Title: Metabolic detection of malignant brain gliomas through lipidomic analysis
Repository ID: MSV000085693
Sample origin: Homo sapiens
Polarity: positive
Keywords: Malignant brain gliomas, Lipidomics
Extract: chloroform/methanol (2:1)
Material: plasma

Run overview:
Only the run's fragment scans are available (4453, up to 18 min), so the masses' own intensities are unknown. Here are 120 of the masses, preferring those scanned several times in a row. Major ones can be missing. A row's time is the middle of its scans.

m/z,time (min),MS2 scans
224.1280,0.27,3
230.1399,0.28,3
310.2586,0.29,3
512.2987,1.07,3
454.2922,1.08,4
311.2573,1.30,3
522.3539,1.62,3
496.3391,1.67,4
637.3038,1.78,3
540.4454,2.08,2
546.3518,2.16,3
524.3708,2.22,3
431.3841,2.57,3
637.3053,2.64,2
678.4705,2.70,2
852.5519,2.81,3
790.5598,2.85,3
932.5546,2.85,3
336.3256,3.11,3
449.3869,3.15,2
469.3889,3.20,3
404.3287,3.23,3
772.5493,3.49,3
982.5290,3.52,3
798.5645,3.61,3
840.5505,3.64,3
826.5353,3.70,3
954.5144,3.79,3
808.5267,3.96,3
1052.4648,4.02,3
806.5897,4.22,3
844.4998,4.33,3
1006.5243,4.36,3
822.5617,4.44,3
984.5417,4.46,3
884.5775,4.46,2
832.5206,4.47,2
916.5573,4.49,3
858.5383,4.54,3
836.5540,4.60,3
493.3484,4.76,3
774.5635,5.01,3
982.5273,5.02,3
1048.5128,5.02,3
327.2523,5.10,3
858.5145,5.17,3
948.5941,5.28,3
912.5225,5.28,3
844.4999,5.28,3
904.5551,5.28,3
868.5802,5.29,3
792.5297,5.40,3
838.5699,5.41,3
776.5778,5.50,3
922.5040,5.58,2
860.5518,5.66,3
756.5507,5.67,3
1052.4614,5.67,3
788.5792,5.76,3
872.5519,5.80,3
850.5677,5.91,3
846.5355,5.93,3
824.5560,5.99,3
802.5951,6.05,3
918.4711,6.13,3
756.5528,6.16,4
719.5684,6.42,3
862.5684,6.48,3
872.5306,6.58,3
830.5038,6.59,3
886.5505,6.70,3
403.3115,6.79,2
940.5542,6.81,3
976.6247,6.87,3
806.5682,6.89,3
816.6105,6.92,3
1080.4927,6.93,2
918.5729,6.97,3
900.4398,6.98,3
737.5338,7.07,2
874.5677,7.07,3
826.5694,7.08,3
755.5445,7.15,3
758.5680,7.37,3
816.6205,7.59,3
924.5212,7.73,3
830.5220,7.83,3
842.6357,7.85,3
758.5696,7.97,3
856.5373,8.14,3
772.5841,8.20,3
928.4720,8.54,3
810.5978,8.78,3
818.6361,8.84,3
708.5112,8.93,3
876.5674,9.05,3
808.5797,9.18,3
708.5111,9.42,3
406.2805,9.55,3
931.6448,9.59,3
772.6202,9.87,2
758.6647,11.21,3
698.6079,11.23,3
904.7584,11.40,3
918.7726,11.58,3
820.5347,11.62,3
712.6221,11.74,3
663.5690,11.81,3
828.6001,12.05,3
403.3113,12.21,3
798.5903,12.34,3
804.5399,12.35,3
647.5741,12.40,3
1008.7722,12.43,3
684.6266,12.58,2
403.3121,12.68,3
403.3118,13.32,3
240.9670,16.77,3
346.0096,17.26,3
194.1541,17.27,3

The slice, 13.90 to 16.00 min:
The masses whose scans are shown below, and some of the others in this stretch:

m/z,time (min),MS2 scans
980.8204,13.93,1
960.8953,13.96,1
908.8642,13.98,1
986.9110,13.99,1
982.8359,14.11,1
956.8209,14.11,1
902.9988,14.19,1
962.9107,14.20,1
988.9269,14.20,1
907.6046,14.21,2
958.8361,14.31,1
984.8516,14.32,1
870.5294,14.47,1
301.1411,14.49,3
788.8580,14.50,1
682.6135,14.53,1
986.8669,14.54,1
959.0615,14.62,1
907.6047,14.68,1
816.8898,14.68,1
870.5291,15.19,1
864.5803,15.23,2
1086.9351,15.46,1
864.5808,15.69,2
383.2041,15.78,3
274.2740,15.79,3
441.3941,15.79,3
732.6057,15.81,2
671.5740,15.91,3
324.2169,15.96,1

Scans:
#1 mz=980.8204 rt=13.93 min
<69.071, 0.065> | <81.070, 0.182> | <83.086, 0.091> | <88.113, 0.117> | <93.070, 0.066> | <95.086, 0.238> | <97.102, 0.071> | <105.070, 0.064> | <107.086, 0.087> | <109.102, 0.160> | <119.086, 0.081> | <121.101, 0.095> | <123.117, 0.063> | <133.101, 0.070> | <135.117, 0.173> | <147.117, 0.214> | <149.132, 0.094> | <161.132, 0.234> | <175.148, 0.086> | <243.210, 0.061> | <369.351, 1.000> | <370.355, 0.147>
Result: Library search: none. No confident formula. Fragments with one fitting formula: 161.132 C12H17+, 147.117 C11H15+, 135.117 C10H15+, 133.101 C10H13+, 123.117 C9H15+, 121.101 C9H13+, 119.086 C9H11+, 109.102 C8H13+, 107.086 C8H11+, 105.070 C8H9+, 97.102 C7H13+, 95.086 C7H11+, 93.070 C7H9+, 88.113 C5H14N+, 83.086 C6H11+, 81.070 C6H9+, 69.071 C5H9+.

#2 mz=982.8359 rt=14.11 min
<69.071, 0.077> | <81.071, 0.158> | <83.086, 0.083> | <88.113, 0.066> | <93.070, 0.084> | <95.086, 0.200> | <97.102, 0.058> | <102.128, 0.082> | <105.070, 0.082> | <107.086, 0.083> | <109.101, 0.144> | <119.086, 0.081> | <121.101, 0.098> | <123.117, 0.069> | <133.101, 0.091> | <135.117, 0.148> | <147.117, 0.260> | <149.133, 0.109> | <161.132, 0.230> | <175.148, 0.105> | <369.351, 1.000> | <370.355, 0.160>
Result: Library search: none. No confident formula. Fragments with one fitting formula: 161.132 C12H17+, 149.133 C11H17+, 147.117 C11H15+, 135.117 C10H15+, 133.101 C10H13+, 123.117 C9H15+, 121.101 C9H13+, 119.086 C9H11+, 109.101 C8H13+, 107.086 C8H11+, 105.070 C8H9+, 102.128 C6H16N+, 97.102 C7H13+, 95.086 C7H11+, 93.070 C7H9+, 88.113 C5H14N+, 83.086 C6H11+, 81.071 C6H9+, 69.071 C5H9+.

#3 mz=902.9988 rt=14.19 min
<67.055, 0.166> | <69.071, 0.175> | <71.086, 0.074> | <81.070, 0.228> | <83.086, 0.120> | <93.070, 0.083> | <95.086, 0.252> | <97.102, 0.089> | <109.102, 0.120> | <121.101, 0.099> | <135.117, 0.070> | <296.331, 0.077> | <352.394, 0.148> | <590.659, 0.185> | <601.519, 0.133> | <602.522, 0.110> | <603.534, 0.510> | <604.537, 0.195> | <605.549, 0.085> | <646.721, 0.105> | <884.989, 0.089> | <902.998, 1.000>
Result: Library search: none. No confident formula. Precursor loses H2O to 884.989. Fragments with one fitting formula: 135.117 C10H15+, 121.101 C9H13+, 109.102 C8H13+, 97.102 C7H13+, 95.086 C7H11+, 93.070 C7H9+, 83.086 C6H11+, 81.070 C6H9+, 71.086 C5H11+, 69.071 C5H9+, 67.055 C5H7+.

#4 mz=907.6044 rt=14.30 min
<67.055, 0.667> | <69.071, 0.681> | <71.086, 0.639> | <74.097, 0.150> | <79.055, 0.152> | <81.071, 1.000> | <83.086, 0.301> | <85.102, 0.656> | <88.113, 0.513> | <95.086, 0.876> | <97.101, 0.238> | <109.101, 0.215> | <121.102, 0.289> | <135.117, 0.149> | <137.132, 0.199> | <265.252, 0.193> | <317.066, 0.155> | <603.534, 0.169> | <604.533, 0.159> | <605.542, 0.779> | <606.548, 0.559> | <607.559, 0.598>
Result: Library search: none. No confident formula. Fragments with one fitting formula: 137.132 C10H17+, 135.117 C10H15+, 121.102 C9H13+, 109.101 C8H13+, 97.101 C7H13+, 95.086 C7H11+, 88.113 C5H14N+, 85.102 C6H13+, 83.086 C6H11+, 81.071 C6H9+, 79.055 C6H7+, 74.097 C4H12N+, 71.086 C5H11+, 69.071 C5H9+, 67.055 C5H7+.

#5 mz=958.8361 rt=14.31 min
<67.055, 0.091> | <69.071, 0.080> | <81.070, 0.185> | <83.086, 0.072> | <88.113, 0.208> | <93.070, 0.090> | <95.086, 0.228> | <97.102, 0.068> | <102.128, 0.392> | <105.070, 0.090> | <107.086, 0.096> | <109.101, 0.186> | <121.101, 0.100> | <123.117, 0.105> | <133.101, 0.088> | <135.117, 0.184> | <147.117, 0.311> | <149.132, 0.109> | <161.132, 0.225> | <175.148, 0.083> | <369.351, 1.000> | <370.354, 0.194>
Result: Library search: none. No confident formula. Fragments with one fitting formula: 149.132 C11H17+, 147.117 C11H15+, 135.117 C10H15+, 133.101 C10H13+, 123.117 C9H15+, 121.101 C9H13+, 109.101 C8H13+, 107.086 C8H11+, 105.070 C8H9+, 102.128 C6H16N+, 97.102 C7H13+, 95.086 C7H11+, 93.070 C7H9+, 88.113 C5H14N+, 83.086 C6H11+, 81.070 C6H9+, 69.071 C5H9+, 67.055 C5H7+.

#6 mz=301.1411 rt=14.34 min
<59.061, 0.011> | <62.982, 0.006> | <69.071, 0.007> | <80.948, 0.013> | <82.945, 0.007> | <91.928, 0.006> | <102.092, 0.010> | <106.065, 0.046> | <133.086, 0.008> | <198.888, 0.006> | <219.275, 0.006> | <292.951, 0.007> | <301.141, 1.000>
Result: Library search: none. No confident formula. Fragments with one fitting formula: 106.065 C7H8N+, 69.071 C5H9+, 59.061 C2H7N2+.

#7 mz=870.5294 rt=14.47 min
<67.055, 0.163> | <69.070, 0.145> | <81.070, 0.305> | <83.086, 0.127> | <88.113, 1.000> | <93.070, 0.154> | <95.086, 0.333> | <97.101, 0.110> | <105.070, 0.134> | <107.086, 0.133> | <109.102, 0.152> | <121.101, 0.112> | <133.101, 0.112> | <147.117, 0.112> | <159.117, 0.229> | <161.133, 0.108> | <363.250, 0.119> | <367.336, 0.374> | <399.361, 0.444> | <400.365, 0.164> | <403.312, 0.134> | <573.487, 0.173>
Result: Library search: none. No confident formula. Fragments with one fitting formula: 161.133 C12H17+, 159.117 C12H15+, 147.117 C11H15+, 133.101 C10H13+, 121.101 C9H13+, 109.102 C8H13+, 107.086 C8H11+, 105.070 C8H9+, 97.101 C7H13+, 95.086 C7H11+, 93.070 C7H9+, 88.113 C5H14N+, 83.086 C6H11+, 81.070 C6H9+, 69.070 C5H9+, 67.055 C5H7+.

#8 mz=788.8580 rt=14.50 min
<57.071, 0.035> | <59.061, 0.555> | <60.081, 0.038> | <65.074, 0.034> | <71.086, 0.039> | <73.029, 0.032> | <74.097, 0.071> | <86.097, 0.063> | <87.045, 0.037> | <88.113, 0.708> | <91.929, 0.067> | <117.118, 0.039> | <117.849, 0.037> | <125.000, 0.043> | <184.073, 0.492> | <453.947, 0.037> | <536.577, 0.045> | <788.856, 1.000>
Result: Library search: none. No confident formula. Fragments with one fitting formula: 88.113 C5H14N+, 87.045 C4H7O2+, 86.097 C5H12N+, 74.097 C4H12N+, 71.086 C5H11+, 60.081 C3H10N+, 59.061 C2H7N2+.

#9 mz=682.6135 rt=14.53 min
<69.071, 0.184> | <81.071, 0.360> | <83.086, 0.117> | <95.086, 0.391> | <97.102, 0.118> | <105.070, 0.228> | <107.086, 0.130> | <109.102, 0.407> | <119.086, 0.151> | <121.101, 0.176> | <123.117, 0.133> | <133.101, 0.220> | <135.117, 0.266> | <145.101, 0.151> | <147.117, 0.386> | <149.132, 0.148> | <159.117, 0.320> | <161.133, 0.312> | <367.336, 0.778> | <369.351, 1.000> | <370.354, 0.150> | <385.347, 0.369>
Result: Ion C45H80NO3+, likely [M+NH4]+ of C45H76O3; structure open. Class: Steroids and steroid derivatives.
Peaks:
- 69.071 = C5H9+
- 81.071 = C6H9+
- 83.086 = C6H11+
- 95.086 = C7H11+
- 97.102 = C7H13+
- 105.070 = C8H9+
- 107.086 = C8H11+
- 109.102 = C8H13+
- 119.086 = C9H11+
- 121.101 = C9H13+
- 123.117 = C9H15+
- 133.101 = C10H13+
- 135.117 = C10H15+
- 145.101 = C11H13+
- 147.117 = C11H15+
- 149.132 = C11H17+
- 159.117 = C12H15+
- 161.133 = C12H17+
- 367.336 = C27H43+
- 369.351 = C27H45+
- 385.347 = C27H45O+

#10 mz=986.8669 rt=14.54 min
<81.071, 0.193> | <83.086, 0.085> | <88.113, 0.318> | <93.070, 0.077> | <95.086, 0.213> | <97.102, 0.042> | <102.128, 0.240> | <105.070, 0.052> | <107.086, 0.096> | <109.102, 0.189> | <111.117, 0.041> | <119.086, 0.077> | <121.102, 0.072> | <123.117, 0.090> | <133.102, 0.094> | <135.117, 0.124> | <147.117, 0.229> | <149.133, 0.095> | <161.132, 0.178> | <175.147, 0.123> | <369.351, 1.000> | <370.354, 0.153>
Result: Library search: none. No confident formula. Fragments with one fitting formula: 161.132 C12H17+, 149.133 C11H17+, 147.117 C11H15+, 135.117 C10H15+, 133.102 C10H13+, 123.117 C9H15+, 121.102 C9H13+, 119.086 C9H11+, 109.102 C8H13+, 107.086 C8H11+, 105.070 C8H9+, 102.128 C6H16N+, 95.086 C7H11+, 93.070 C7H9+, 88.113 C5H14N+, 83.086 C6H11+, 81.071 C6H9+.

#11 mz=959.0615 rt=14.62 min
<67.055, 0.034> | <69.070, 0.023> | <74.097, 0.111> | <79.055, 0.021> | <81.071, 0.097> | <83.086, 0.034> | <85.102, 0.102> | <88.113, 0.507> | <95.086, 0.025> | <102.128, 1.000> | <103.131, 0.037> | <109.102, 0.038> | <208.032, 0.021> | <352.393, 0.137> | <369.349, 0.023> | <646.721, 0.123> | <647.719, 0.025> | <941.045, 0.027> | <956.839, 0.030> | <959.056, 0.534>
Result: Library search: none. No confident formula. Fragments with one fitting formula: 102.128 C6H16N+, 88.113 C5H14N+, 85.102 C6H13+, 81.071 C6H9+, 74.097 C4H12N+.

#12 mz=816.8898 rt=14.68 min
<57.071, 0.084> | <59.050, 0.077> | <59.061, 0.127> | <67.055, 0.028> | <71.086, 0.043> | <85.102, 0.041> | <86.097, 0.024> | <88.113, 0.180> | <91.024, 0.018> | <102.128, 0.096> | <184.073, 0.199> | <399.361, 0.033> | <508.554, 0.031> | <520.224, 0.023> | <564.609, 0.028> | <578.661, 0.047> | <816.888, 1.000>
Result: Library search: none. No confident formula. Fragments with one fitting formula: 102.128 C6H16N+, 88.113 C5H14N+, 86.097 C5H12N+, 85.102 C6H13+, 71.086 C5H11+, 67.055 C5H7+, 59.061 C2H7N2+, 59.050 C3H7O+, 57.071 C4H9+.

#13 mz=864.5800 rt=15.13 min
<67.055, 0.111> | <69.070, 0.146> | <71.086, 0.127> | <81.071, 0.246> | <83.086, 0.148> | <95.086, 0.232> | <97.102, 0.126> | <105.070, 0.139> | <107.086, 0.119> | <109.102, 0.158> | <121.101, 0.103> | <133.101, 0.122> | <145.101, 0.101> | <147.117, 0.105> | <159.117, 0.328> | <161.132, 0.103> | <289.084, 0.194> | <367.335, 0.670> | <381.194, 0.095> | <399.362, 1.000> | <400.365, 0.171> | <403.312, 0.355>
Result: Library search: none. No confident formula. Fragments with one fitting formula: 161.132 C12H17+, 159.117 C12H15+, 147.117 C11H15+, 145.101 C11H13+, 133.101 C10H13+, 121.101 C9H13+, 109.102 C8H13+, 107.086 C8H11+, 105.070 C8H9+, 97.102 C7H13+, 95.086 C7H11+, 83.086 C6H11+, 81.071 C6H9+, 71.086 C5H11+, 69.070 C5H9+, 67.055 C5H7+.

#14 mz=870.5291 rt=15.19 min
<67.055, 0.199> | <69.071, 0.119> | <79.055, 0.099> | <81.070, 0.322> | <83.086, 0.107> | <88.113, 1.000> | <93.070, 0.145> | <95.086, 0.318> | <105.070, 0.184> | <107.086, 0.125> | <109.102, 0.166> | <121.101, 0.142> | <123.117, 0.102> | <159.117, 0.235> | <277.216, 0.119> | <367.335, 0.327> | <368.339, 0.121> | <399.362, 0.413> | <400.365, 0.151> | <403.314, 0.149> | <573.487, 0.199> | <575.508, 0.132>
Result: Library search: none. No confident formula. Fragments with one fitting formula: 159.117 C12H15+, 123.117 C9H15+, 121.101 C9H13+, 109.102 C8H13+, 107.086 C8H11+, 105.070 C8H9+, 95.086 C7H11+, 93.070 C7H9+, 88.113 C5H14N+, 83.086 C6H11+, 81.070 C6H9+, 79.055 C6H7+, 69.071 C5H9+, 67.055 C5H7+.

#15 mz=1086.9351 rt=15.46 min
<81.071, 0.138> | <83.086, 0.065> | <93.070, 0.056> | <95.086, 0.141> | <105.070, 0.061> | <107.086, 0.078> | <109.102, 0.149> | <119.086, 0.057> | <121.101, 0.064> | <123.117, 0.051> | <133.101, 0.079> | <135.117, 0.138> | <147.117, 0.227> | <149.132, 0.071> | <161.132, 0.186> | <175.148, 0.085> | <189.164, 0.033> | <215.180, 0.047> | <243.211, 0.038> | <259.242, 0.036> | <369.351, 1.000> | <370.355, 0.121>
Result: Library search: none. No confident formula. Fragments with one fitting formula: 161.132 C12H17+, 149.132 C11H17+, 147.117 C11H15+, 135.117 C10H15+, 133.101 C10H13+, 123.117 C9H15+, 121.101 C9H13+, 119.086 C9H11+, 109.102 C8H13+, 107.086 C8H11+, 105.070 C8H9+, 95.086 C7H11+, 93.070 C7H9+, 83.086 C6H11+, 81.071 C6H9+.

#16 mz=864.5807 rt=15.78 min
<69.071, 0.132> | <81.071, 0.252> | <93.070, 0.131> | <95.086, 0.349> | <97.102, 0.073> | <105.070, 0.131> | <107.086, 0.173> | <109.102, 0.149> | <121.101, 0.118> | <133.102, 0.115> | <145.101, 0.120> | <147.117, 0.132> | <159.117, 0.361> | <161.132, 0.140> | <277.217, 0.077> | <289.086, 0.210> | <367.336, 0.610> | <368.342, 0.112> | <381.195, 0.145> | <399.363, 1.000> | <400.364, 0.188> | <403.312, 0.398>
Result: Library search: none. No confident formula. Fragments with one fitting formula: 159.117 C12H15+, 147.117 C11H15+, 145.101 C11H13+, 133.102 C10H13+, 121.101 C9H13+, 109.102 C8H13+, 107.086 C8H11+, 105.070 C8H9+, 97.102 C7H13+, 95.086 C7H11+, 93.070 C7H9+, 81.071 C6H9+, 69.071 C5H9+.

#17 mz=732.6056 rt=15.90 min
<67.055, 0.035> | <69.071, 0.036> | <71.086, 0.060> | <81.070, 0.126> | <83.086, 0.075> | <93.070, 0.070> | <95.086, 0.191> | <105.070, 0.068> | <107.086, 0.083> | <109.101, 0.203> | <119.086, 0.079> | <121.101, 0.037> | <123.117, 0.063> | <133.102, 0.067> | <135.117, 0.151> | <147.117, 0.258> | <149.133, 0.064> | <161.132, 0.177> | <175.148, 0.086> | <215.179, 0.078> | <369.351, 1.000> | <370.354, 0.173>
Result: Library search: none. Ranked ion formulas (unconfirmed): C52H78NO+, score 0.08. Fragments with one fitting formula: 149.133 C11H17+, 147.117 C11H15+, 135.117 C10H15+, 133.102 C10H13+, 123.117 C9H15+, 119.086 C9H11+, 109.101 C8H13+, 107.086 C8H11+, 105.070 C8H9+, 95.086 C7H11+, 93.070 C7H9+, 83.086 C6H11+, 81.070 C6H9+, 71.086 C5H11+.

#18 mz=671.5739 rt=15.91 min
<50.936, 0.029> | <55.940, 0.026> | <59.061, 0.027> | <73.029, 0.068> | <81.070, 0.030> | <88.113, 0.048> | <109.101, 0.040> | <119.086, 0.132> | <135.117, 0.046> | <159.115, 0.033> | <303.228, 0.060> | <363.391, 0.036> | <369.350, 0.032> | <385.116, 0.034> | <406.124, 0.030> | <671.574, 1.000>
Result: Ion C45H76NaO2+, likely [M+Na]+ of C45H76O2; structure open. Class: Steroids and steroid derivatives. A better scan would help confirm this.
Peaks:
- 73.029 = C3H5O2+
- 81.070 = C6H9+
- 109.101 = C8H13+
- 119.086 = C9H11+
- 135.117 = C10H15+
- 303.228 = C18H32NaO2+
- 671.574 = precursor

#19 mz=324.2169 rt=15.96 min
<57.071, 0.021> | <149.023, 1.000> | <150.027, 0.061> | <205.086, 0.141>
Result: [M+NH4]+ of C18H26O4; a weak lead is 2-O-(3-methylbutyl) 1-O-pentyl benzene-1,2-dicarboxylate, CCCCCOC(=O)c1ccccc1C(=O)OCCC(C)C or something close to it. Class: Benzene and substituted derivatives.
Peaks:
- 149.023 = C8H5O3+

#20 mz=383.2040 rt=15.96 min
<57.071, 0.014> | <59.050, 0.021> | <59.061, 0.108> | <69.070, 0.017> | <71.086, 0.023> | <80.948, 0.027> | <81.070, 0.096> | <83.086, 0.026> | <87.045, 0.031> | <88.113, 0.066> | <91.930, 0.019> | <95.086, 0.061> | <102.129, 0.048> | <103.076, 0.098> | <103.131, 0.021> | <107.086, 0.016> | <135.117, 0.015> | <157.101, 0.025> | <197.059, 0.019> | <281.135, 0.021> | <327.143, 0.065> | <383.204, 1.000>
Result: Best ion formula, uncertain: C18H32NaO7+.
Peaks:
- 57.071 = C4H9+
- 59.050 = C3H7O+
- 69.070 = C5H9+
- 71.086 = C5H11+
- 81.070 = C6H9+
- 83.086 = C6H11+
- 87.045 = C4H7O2+
- 95.086 = C7H11+
- 103.076 = C5H11O2+
- 107.086 = C8H11+
- 135.117 = C10H15+
- 157.101 = C12H13+
- 281.135 = C13H22NaO5+ loss of C5H10O2
- 327.143 = C14H24NaO7+ loss of C4H8
- 383.204 = precursor

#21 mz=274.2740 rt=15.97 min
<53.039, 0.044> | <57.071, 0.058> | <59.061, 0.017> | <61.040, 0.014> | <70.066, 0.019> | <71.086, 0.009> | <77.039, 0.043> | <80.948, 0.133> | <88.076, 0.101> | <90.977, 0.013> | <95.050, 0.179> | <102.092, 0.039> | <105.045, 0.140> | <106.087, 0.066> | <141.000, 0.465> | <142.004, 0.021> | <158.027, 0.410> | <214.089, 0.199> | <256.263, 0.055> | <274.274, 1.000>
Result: The ion is C16H36NO2+. Much of the strong signal is not assigned to this ion.

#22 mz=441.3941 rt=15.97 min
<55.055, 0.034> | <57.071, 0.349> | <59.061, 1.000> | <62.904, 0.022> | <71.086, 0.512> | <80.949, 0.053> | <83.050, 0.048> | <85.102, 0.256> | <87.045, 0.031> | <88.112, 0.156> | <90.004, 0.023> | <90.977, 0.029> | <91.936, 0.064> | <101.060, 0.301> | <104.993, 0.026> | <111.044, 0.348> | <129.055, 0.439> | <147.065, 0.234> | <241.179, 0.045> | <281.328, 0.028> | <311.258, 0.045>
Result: Ion C27H53O4+, likely [M+H]+ of C27H52O4; structure open. Class: Fatty Acyls.
Ranked candidates for C27H52O4 [M+H]+:
- CCCCCCCCCCCCCOC(=O)CCCCC(=O)OCCCCCCCC (in silico) 14%
- something else 86%
Peaks:
- 57.071 = C4H9+
- 71.086 = C5H11+
- 83.050 = C5H7O+
- 85.102 = C6H13+
- 101.060 = C5H9O2+
- 111.044 = C6H7O2+
- 129.055 = C6H9O3+
- 147.065 = C6H11O4+
- 311.258 = C19H35O3+ loss of C8H18O

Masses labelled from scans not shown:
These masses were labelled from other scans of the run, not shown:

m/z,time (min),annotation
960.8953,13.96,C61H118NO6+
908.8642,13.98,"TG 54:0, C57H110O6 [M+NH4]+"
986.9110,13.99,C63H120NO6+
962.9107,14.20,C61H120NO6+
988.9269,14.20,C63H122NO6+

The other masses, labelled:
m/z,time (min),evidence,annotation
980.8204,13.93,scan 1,unknown
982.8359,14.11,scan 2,unknown
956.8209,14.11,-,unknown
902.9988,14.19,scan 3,unknown
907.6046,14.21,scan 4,unknown
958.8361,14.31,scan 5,unknown
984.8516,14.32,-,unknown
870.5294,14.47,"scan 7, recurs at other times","unknown (perhaps background, or a peak's tail)"
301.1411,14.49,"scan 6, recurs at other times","unknown (perhaps background, or a peak's tail)"
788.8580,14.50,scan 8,unknown
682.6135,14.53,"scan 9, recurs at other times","probably C45H76O3 [M+NH4]+ (perhaps background, or a peak's tail)"
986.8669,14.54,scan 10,unknown
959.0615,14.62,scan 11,unknown
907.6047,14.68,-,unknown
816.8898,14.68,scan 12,unknown
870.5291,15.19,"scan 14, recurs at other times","unknown (perhaps background, or a peak's tail)"
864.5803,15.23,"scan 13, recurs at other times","unknown (perhaps background, or a peak's tail)"
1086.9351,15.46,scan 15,unknown
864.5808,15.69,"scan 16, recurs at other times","unknown (perhaps background, or a peak's tail)"
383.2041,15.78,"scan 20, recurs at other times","tentatively C18H32NaO7+ (perhaps background, or a peak's tail)"
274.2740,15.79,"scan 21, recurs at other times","probably C16H36NO2+ (the spectrum may be mixed) (perhaps background, or a peak's tail)"
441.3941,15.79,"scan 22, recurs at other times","probably C27H52O4 [M+H]+ (perhaps background, or a peak's tail)"
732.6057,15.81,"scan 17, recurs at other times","unknown (perhaps background, or a peak's tail)"
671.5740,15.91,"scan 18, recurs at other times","probably C45H76O2 [M+Na]+ (perhaps background, or a peak's tail)"
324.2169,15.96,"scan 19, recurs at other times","tentatively 2-O-(3-methylbutyl) 1-O-pentyl benzene-1,2-dicarboxylate or an isomer, C18H26O4 [M+NH4]+, usually a lab contaminant (perhaps background, or a peak's tail)"